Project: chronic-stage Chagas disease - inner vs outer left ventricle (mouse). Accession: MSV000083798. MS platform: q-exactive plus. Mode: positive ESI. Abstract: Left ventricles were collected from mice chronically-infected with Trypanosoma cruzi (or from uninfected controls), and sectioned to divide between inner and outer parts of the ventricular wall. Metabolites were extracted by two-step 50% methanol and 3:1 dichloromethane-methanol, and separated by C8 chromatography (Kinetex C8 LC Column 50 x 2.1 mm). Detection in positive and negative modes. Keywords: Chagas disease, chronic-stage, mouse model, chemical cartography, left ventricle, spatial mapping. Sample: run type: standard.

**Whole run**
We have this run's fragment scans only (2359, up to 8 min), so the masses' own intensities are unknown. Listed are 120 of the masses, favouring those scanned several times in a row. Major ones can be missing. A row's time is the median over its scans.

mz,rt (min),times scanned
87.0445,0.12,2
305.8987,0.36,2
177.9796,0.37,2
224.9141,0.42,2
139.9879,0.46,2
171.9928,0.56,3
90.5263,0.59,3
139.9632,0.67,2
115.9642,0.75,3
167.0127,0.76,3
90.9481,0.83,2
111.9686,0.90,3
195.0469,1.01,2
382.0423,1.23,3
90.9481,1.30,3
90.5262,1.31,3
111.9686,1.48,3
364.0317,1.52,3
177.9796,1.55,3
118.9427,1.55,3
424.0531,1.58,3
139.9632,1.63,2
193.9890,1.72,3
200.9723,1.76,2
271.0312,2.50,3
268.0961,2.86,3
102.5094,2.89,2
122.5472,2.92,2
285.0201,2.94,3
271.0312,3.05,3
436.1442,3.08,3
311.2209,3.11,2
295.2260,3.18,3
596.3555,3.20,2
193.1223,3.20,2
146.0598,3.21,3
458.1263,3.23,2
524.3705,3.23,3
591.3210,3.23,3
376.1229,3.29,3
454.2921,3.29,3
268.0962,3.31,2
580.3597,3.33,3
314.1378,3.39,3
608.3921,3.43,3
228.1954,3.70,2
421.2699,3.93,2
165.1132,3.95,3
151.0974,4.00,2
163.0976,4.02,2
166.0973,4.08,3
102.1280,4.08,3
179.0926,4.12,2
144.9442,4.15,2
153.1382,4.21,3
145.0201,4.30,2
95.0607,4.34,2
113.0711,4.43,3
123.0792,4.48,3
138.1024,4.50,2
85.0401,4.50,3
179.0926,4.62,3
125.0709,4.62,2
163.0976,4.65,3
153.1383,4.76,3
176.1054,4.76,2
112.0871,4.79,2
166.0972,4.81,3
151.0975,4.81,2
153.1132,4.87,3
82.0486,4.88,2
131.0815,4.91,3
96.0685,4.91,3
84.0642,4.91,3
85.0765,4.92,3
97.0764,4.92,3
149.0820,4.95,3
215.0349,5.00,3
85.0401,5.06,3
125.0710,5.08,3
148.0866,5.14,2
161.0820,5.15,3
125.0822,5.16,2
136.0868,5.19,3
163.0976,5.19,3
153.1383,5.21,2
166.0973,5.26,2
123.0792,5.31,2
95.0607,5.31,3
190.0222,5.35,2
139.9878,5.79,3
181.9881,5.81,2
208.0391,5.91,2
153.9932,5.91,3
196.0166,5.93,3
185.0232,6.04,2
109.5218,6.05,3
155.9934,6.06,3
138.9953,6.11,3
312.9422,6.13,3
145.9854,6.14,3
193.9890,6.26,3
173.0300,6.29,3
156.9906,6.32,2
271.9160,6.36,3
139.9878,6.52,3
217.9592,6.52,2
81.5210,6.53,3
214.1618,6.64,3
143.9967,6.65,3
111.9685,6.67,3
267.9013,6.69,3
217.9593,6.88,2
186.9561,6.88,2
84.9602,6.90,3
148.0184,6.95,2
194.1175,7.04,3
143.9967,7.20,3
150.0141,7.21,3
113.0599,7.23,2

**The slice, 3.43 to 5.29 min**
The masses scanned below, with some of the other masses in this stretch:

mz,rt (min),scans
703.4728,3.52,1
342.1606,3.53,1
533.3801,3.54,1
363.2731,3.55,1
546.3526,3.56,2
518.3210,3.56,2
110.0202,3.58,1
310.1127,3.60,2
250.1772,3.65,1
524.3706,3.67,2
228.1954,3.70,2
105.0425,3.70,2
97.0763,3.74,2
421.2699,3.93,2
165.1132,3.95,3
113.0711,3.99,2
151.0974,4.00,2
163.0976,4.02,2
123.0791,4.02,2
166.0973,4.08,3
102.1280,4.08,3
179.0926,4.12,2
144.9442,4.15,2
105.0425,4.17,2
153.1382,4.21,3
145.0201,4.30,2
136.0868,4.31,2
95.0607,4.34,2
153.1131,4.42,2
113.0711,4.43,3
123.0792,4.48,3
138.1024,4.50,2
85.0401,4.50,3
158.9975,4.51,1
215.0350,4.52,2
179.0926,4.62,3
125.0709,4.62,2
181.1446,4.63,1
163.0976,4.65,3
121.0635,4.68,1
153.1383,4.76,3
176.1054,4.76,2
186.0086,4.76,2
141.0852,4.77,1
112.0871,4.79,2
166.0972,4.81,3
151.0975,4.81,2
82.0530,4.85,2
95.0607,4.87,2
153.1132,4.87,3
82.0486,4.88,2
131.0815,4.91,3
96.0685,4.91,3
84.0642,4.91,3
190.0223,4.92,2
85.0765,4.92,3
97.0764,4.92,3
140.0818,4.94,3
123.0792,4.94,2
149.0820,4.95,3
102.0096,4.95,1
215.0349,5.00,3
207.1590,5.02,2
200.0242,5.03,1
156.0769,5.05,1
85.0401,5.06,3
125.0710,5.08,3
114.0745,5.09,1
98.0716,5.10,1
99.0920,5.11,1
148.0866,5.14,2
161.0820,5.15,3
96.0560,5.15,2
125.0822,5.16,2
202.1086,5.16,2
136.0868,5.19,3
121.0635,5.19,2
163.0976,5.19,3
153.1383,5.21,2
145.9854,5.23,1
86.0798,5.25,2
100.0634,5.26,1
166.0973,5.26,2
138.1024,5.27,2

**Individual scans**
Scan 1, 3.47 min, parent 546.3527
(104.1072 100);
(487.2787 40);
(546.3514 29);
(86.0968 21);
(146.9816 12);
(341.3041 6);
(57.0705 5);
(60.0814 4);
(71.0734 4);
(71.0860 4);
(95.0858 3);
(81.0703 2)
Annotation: Ion C26H54NNaO7P+, likely [M+Na]+ of C26H54NO7P; structure open. Likely class: Glycerophospholipids.
Peak formulas, by exact mass:
  546.3514 C26H54NNaO7P+ (precursor)
  487.2787 C23H45NaO7P+ (C3H9N lost)
  146.9816 C2H5NaO4P+
  104.1072 C5H14NO+
  86.0968 C5H12N+
  60.0814 C3H10N+
  57.0705 C4H9+

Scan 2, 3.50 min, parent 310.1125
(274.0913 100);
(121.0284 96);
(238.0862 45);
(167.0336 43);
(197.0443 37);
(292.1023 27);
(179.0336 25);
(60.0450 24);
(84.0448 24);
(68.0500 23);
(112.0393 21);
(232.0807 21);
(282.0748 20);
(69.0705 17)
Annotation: Neutral losses: H2O to 292.1023, 2 H2O to 274.0913. Fragments with one fitting formula: 112.0393 C5H6NO2+, 84.0448 C4H6NO+, 69.0705 C5H9+, 68.0500 C4H6N+. Often a marker: 84.0448 (glutamate or glutamine fragment); isomers are possible. Formula: undetermined. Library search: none.

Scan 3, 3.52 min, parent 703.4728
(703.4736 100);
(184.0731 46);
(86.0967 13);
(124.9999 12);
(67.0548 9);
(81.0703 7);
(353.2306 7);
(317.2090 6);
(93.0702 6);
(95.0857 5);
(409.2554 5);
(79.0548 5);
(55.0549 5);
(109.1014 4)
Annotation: Fragments with one fitting formula: 109.1014 C8H13+, 95.0857 C7H11+, 93.0702 C7H9+, 86.0967 C5H12N+, 81.0703 C6H9+, 79.0548 C6H7+, 67.0548 C5H7+. Formula: undetermined. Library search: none.

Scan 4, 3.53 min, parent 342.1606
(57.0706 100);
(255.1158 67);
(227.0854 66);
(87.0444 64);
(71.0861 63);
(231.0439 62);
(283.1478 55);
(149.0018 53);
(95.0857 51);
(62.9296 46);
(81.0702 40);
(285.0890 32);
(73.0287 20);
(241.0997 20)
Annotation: Fragments with one fitting formula: 95.0857 C7H11+, 87.0444 C4H7O2+, 81.0702 C6H9+, 73.0287 C3H5O2+, 71.0861 C5H11+. Formula: undetermined. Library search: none.

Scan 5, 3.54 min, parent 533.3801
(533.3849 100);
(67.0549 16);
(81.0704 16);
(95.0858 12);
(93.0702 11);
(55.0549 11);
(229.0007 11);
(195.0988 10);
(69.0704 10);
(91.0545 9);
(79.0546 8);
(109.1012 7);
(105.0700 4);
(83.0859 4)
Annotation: Fragments with one fitting formula: 109.1012 C8H13+, 105.0700 C8H9+, 95.0858 C7H11+, 93.0702 C7H9+, 91.0545 C7H7+, 83.0859 C6H11+, 81.0704 C6H9+, 79.0546 C6H7+, 69.0704 C5H9+. Often a marker: 91.0545 (benzyl or tropylium); isomers are possible. Formula: undetermined. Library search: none.

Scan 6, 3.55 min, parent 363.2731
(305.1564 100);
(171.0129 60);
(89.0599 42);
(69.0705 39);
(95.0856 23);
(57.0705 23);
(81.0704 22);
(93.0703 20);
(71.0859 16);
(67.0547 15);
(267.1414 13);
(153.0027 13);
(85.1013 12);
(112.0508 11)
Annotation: Fragments with one fitting formula: 112.0508 C4H6N3O+, 95.0856 C7H11+, 93.0703 C7H9+, 89.0599 C4H9O2+, 85.1013 C6H13+, 81.0704 C6H9+, 71.0859 C5H11+, 67.0547 C5H7+. Often a marker: 89.0599 (polyethylene glycol unit); isomers are possible. Formula: undetermined. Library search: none.

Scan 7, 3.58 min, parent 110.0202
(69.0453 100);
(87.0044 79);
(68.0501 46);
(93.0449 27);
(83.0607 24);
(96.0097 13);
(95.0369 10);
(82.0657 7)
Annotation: Formula: undetermined. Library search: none.

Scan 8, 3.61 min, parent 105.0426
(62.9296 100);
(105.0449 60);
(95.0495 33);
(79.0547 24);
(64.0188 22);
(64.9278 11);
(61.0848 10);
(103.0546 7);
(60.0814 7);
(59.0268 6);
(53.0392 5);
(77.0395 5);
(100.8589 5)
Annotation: Formula: undetermined. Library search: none.

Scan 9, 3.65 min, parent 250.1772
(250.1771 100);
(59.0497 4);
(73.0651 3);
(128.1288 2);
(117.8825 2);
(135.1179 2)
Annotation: Tentative composition C13H25NNaO2+.
Candidates for C13H25NO2 [M+Na]+, with the chance of each:
  Cyprodenate, CN(C)CCOC(=O)CCC1CCCCC1 (26%)
  other (74%)
Peak formulas, by exact mass:
  250.1771 C13H25NNaO2+ (precursor)
  135.1179 C10H15+
  73.0651 C4H9O+ (C9H16NNaO lost)
  59.0497 C3H7O+ (C10H18NNaO lost)

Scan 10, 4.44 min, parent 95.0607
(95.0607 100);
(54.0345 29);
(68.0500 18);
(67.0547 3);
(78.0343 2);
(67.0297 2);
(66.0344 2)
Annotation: Neutral losses: HCN to 68.0500. Fragments with one fitting formula: 78.0343 C5H4N+, 68.0500 C4H6N+, 67.0547 C5H7+, 66.0344 C4H4N+. Formula: undetermined. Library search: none.

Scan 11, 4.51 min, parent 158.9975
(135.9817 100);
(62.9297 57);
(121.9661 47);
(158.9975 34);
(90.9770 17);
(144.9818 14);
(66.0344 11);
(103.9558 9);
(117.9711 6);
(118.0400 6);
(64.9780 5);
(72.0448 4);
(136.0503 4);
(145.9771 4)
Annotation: Likely inorganic or metal-containing ion.

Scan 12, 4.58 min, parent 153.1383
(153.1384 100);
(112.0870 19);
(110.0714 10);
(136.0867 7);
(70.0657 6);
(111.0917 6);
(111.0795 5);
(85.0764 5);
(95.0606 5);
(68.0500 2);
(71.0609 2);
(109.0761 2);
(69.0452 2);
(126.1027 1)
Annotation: Tentative composition C9H17N2+.

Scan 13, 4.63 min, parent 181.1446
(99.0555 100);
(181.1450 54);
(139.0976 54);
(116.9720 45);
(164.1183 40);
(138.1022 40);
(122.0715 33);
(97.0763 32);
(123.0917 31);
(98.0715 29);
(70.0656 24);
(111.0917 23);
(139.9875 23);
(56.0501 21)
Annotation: Tentative composition C9H17N4+.
Peak formulas, by exact mass:
  181.1450 C9H17N4+ (precursor)
  164.1183 C9H14N3+ (NH3 lost)
  139.0976 C6H11N4+ (C3H6 lost)
  138.1022 C7H12N3+ (C2H5N lost)
  123.0917 C7H11N2+ (C2H6N2 lost)
  122.0715 C6H8N3+ (C3H9N lost)
  111.0917 C6H11N2+ (C3H6N2 lost)
  98.0715 C4H8N3+ (C5H9N lost)
  97.0763 C5H9N2+ (C4H8N2 lost)
  70.0656 C4H8N+ (C5H9N3 lost)
  56.0501 C3H6N+ (C6H11N3 lost)

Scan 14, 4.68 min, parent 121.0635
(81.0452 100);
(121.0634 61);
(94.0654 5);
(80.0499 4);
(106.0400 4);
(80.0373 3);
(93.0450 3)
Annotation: Fragments with one fitting formula: 81.0452 C4H5N2+. Formula: undetermined. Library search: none.

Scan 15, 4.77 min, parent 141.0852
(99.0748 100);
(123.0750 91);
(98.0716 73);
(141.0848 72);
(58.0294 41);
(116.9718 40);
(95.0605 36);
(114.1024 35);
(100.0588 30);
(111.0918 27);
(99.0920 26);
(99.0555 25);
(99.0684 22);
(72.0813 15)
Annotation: Tentative composition C6H10N3O+. The selected precursor is its M+1 isotope peak.

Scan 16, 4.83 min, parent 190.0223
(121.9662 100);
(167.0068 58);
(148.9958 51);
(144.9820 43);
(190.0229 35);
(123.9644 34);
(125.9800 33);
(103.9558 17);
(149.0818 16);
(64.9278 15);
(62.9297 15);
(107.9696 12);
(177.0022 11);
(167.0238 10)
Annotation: Formula: undetermined. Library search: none.

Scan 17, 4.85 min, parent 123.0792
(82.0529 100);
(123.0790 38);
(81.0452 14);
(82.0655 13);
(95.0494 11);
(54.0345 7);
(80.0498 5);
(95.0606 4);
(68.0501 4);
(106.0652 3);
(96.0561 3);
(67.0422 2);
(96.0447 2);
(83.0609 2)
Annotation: Neutral losses: C2H4 to 95.0494. Fragments with one fitting formula: 95.0494 C6H7O+, 82.0655 C5H8N+, 81.0452 C4H5N2+. Formula: undetermined. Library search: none.

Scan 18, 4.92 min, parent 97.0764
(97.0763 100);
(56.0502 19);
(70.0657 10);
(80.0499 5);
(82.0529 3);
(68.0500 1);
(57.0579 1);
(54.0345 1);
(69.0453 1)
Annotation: Neutral losses: NH3 to 80.0499, HCN to 70.0657. Fragments with one fitting formula: 80.0499 C5H6N+, 70.0657 C4H8N+, 69.0453 C3H5N2+, 68.0500 C4H6N+. Often a marker: 70.0657 (proline immonium); isomers are possible. Formula: undetermined. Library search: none.

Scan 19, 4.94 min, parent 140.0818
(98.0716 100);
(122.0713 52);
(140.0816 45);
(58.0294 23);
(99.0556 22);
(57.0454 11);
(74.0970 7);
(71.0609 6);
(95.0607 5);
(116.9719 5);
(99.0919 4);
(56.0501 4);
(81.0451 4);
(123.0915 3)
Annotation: Ion C6H10N3O+, likely [M+H]+ of C6H9N3O; structure open.
Peak formulas, by exact mass:
  140.0816 C6H10N3O+ (precursor)
  122.0713 C6H8N3+ (H2O lost)
  99.0556 C4H7N2O+ (C2H3N lost)
  98.0716 C4H8N3+ (C2H2O lost)
  95.0607 C5H7N2+ (CH3NO lost)
  71.0609 C3H7N2+ (C3H3NO lost)
  58.0294 C2H4NO+ (C4H6N2 lost)
  57.0454 C2H5N2+ (C4H5NO lost)

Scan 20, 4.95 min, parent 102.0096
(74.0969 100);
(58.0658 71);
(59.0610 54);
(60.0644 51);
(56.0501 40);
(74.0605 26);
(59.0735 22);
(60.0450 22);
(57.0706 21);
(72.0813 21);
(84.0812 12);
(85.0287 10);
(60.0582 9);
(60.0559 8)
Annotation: Formula: undetermined. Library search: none.

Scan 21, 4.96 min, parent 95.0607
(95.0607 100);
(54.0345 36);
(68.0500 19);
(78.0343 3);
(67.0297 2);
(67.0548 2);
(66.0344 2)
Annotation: Neutral losses: HCN to 68.0500. Fragments with one fitting formula: 78.0343 C5H4N+, 68.0500 C4H6N+, 67.0548 C5H7+. Formula: undetermined. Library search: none.

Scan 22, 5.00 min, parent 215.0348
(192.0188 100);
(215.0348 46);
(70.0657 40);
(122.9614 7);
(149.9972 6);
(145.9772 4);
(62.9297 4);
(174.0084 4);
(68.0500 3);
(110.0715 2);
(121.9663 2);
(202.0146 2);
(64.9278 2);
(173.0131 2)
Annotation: Reads as iron adduct ion (FeC6H13N3O2+).

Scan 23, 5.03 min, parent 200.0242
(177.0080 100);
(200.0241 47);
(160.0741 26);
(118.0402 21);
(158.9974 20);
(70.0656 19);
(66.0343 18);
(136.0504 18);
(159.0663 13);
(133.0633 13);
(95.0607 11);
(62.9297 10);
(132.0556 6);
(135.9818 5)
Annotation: Reads as iron adduct ion (FeC6H12N2O2+).

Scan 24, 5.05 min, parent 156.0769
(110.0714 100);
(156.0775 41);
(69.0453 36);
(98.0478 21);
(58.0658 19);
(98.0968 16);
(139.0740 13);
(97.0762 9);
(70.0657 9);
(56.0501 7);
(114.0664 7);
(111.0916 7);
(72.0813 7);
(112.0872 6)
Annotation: [M+H]+ of C6H9N3O2, probably histidine, NC(Cc1c[nH]cn1)C(=O)O.
Candidates for C6H9N3O2 [M+H]+, with the chance of each:
  histidine, NC(Cc1c[nH]cn1)C(=O)O (70%)
  other (30%)
Peak formulas, by exact mass:
  156.0775 C6H10N3O2+ (precursor)
  139.0740 C6H9N3O+•
  114.0664 C4H8N3O+ (C2H2O lost)
  112.0872 C5H10N3+ (CO2 lost)
  110.0714 C5H8N3+ histidine immonium
  97.0762 C5H9N2+ (CHNO2 lost)
  72.0813 C4H10N+ (C2N2O2 lost)
  70.0657 C4H8N+ (C2H2N2O2 lost)
  69.0453 C3H5N2+ (C3H5NO2 lost)
  58.0658 C3H8N+ (C3H2N2O2 lost)
  56.0501 C3H6N+ (C3H4N2O2 lost)

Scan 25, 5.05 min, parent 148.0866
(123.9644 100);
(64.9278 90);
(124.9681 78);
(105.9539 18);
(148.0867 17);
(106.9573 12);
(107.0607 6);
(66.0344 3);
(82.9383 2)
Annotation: Tentative composition C8H10N3+. Some main peaks are unassigned, so the spectrum may be mixed.

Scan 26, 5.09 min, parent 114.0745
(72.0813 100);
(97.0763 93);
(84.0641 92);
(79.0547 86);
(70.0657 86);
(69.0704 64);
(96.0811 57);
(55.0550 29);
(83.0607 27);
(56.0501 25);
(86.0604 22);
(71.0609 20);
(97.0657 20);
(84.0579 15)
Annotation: Neutral losses: CH2O to 84.0641. Formula: undetermined. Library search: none.

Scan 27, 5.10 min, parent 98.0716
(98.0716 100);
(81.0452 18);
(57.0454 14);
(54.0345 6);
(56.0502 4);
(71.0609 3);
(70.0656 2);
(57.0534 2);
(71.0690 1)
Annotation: Neutral losses: NH3 to 81.0452, HCN to 71.0609. Fragments with one fitting formula: 81.0452 C4H5N2+, 71.0609 C3H7N2+, 70.0656 C4H8N+. Formula: undetermined. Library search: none.

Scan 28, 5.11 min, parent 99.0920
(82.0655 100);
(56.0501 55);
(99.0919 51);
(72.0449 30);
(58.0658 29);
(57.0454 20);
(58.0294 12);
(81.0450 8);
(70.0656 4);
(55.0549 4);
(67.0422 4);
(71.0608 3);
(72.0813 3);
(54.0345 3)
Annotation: Neutral losses: NH3 to 82.0655, C3H6 to 57.0454. Fragments with one fitting formula: 82.0655 C5H8N+. Formula: undetermined. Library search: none.

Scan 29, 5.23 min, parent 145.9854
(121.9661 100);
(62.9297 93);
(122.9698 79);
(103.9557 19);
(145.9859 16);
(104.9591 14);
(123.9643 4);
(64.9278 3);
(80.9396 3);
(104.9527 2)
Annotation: Likely inorganic or metal-containing ion.

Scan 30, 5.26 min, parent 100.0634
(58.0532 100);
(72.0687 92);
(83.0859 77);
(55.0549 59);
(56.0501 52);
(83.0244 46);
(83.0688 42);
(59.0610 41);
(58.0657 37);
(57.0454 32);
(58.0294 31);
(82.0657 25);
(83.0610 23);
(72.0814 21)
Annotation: Neutral losses: CO to 72.0687, C2H2O to 58.0532. Fragments with one fitting formula: 83.0610 C4H7N2+, 59.0610 C2H7N2+, 58.0657 C3H8N+. Formula: undetermined. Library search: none.

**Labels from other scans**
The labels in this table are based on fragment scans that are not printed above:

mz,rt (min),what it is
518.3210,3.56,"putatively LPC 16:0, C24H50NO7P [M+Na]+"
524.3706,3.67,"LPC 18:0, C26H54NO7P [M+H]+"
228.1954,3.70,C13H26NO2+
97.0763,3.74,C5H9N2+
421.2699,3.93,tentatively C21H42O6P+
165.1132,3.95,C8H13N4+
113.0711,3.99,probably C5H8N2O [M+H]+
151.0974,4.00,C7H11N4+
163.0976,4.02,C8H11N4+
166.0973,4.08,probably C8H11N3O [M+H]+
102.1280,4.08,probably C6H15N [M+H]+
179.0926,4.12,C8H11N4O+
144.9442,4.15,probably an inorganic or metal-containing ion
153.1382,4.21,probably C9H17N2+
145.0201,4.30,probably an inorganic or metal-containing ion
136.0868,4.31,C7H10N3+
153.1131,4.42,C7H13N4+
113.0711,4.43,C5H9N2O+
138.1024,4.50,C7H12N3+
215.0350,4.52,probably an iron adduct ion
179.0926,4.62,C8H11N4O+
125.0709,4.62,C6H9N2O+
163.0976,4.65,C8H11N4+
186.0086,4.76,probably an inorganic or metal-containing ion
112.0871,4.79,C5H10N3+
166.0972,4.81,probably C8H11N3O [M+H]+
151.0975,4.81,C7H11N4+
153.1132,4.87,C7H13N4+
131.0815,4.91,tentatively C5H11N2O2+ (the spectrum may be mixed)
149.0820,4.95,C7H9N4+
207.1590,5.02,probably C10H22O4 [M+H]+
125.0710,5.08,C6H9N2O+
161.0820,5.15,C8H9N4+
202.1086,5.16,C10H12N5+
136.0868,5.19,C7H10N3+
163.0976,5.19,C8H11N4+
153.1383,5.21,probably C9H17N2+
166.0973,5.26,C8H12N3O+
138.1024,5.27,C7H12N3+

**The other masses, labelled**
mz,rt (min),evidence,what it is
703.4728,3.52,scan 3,not assigned
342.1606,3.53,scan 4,not assigned
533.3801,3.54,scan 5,not assigned
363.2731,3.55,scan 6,not assigned
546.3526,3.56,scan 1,probably C26H54NO7P [M+Na]+
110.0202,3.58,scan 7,not assigned
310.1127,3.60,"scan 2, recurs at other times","not assigned (perhaps background, or a peak's tail)"
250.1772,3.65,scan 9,tentatively C13H25NNaO2+
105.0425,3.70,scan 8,not assigned
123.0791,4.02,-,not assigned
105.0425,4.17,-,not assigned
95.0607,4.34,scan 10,not assigned
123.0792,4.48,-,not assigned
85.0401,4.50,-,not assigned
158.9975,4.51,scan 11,probably an inorganic or metal-containing ion
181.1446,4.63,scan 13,tentatively C9H17N4+
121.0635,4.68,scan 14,not assigned
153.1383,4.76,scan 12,tentatively C9H17N2+
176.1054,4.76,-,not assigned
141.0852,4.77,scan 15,perhaps an isotope peak of C6H10N3O+
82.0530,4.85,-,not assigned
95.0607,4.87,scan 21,not assigned
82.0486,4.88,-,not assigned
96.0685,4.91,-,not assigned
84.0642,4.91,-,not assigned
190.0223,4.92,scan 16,not assigned
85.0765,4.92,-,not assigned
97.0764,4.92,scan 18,not assigned
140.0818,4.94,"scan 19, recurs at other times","probably C6H9N3O [M+H]+ (perhaps background, or a peak's tail)"
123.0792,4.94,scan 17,not assigned
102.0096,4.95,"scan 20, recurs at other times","not assigned (perhaps background, or a peak's tail)"
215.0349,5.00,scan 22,probably an iron adduct ion
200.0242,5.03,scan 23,probably an iron adduct ion
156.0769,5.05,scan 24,"likely histidine, C6H9N3O2 [M+H]+"
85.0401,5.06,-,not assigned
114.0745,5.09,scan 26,not assigned
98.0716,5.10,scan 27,not assigned
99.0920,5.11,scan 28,not assigned
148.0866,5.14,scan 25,tentatively C8H10N3+ (the spectrum may be mixed)
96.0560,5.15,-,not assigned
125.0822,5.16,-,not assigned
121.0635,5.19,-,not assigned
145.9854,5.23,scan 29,probably an inorganic or metal-containing ion
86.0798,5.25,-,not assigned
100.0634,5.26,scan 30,not assigned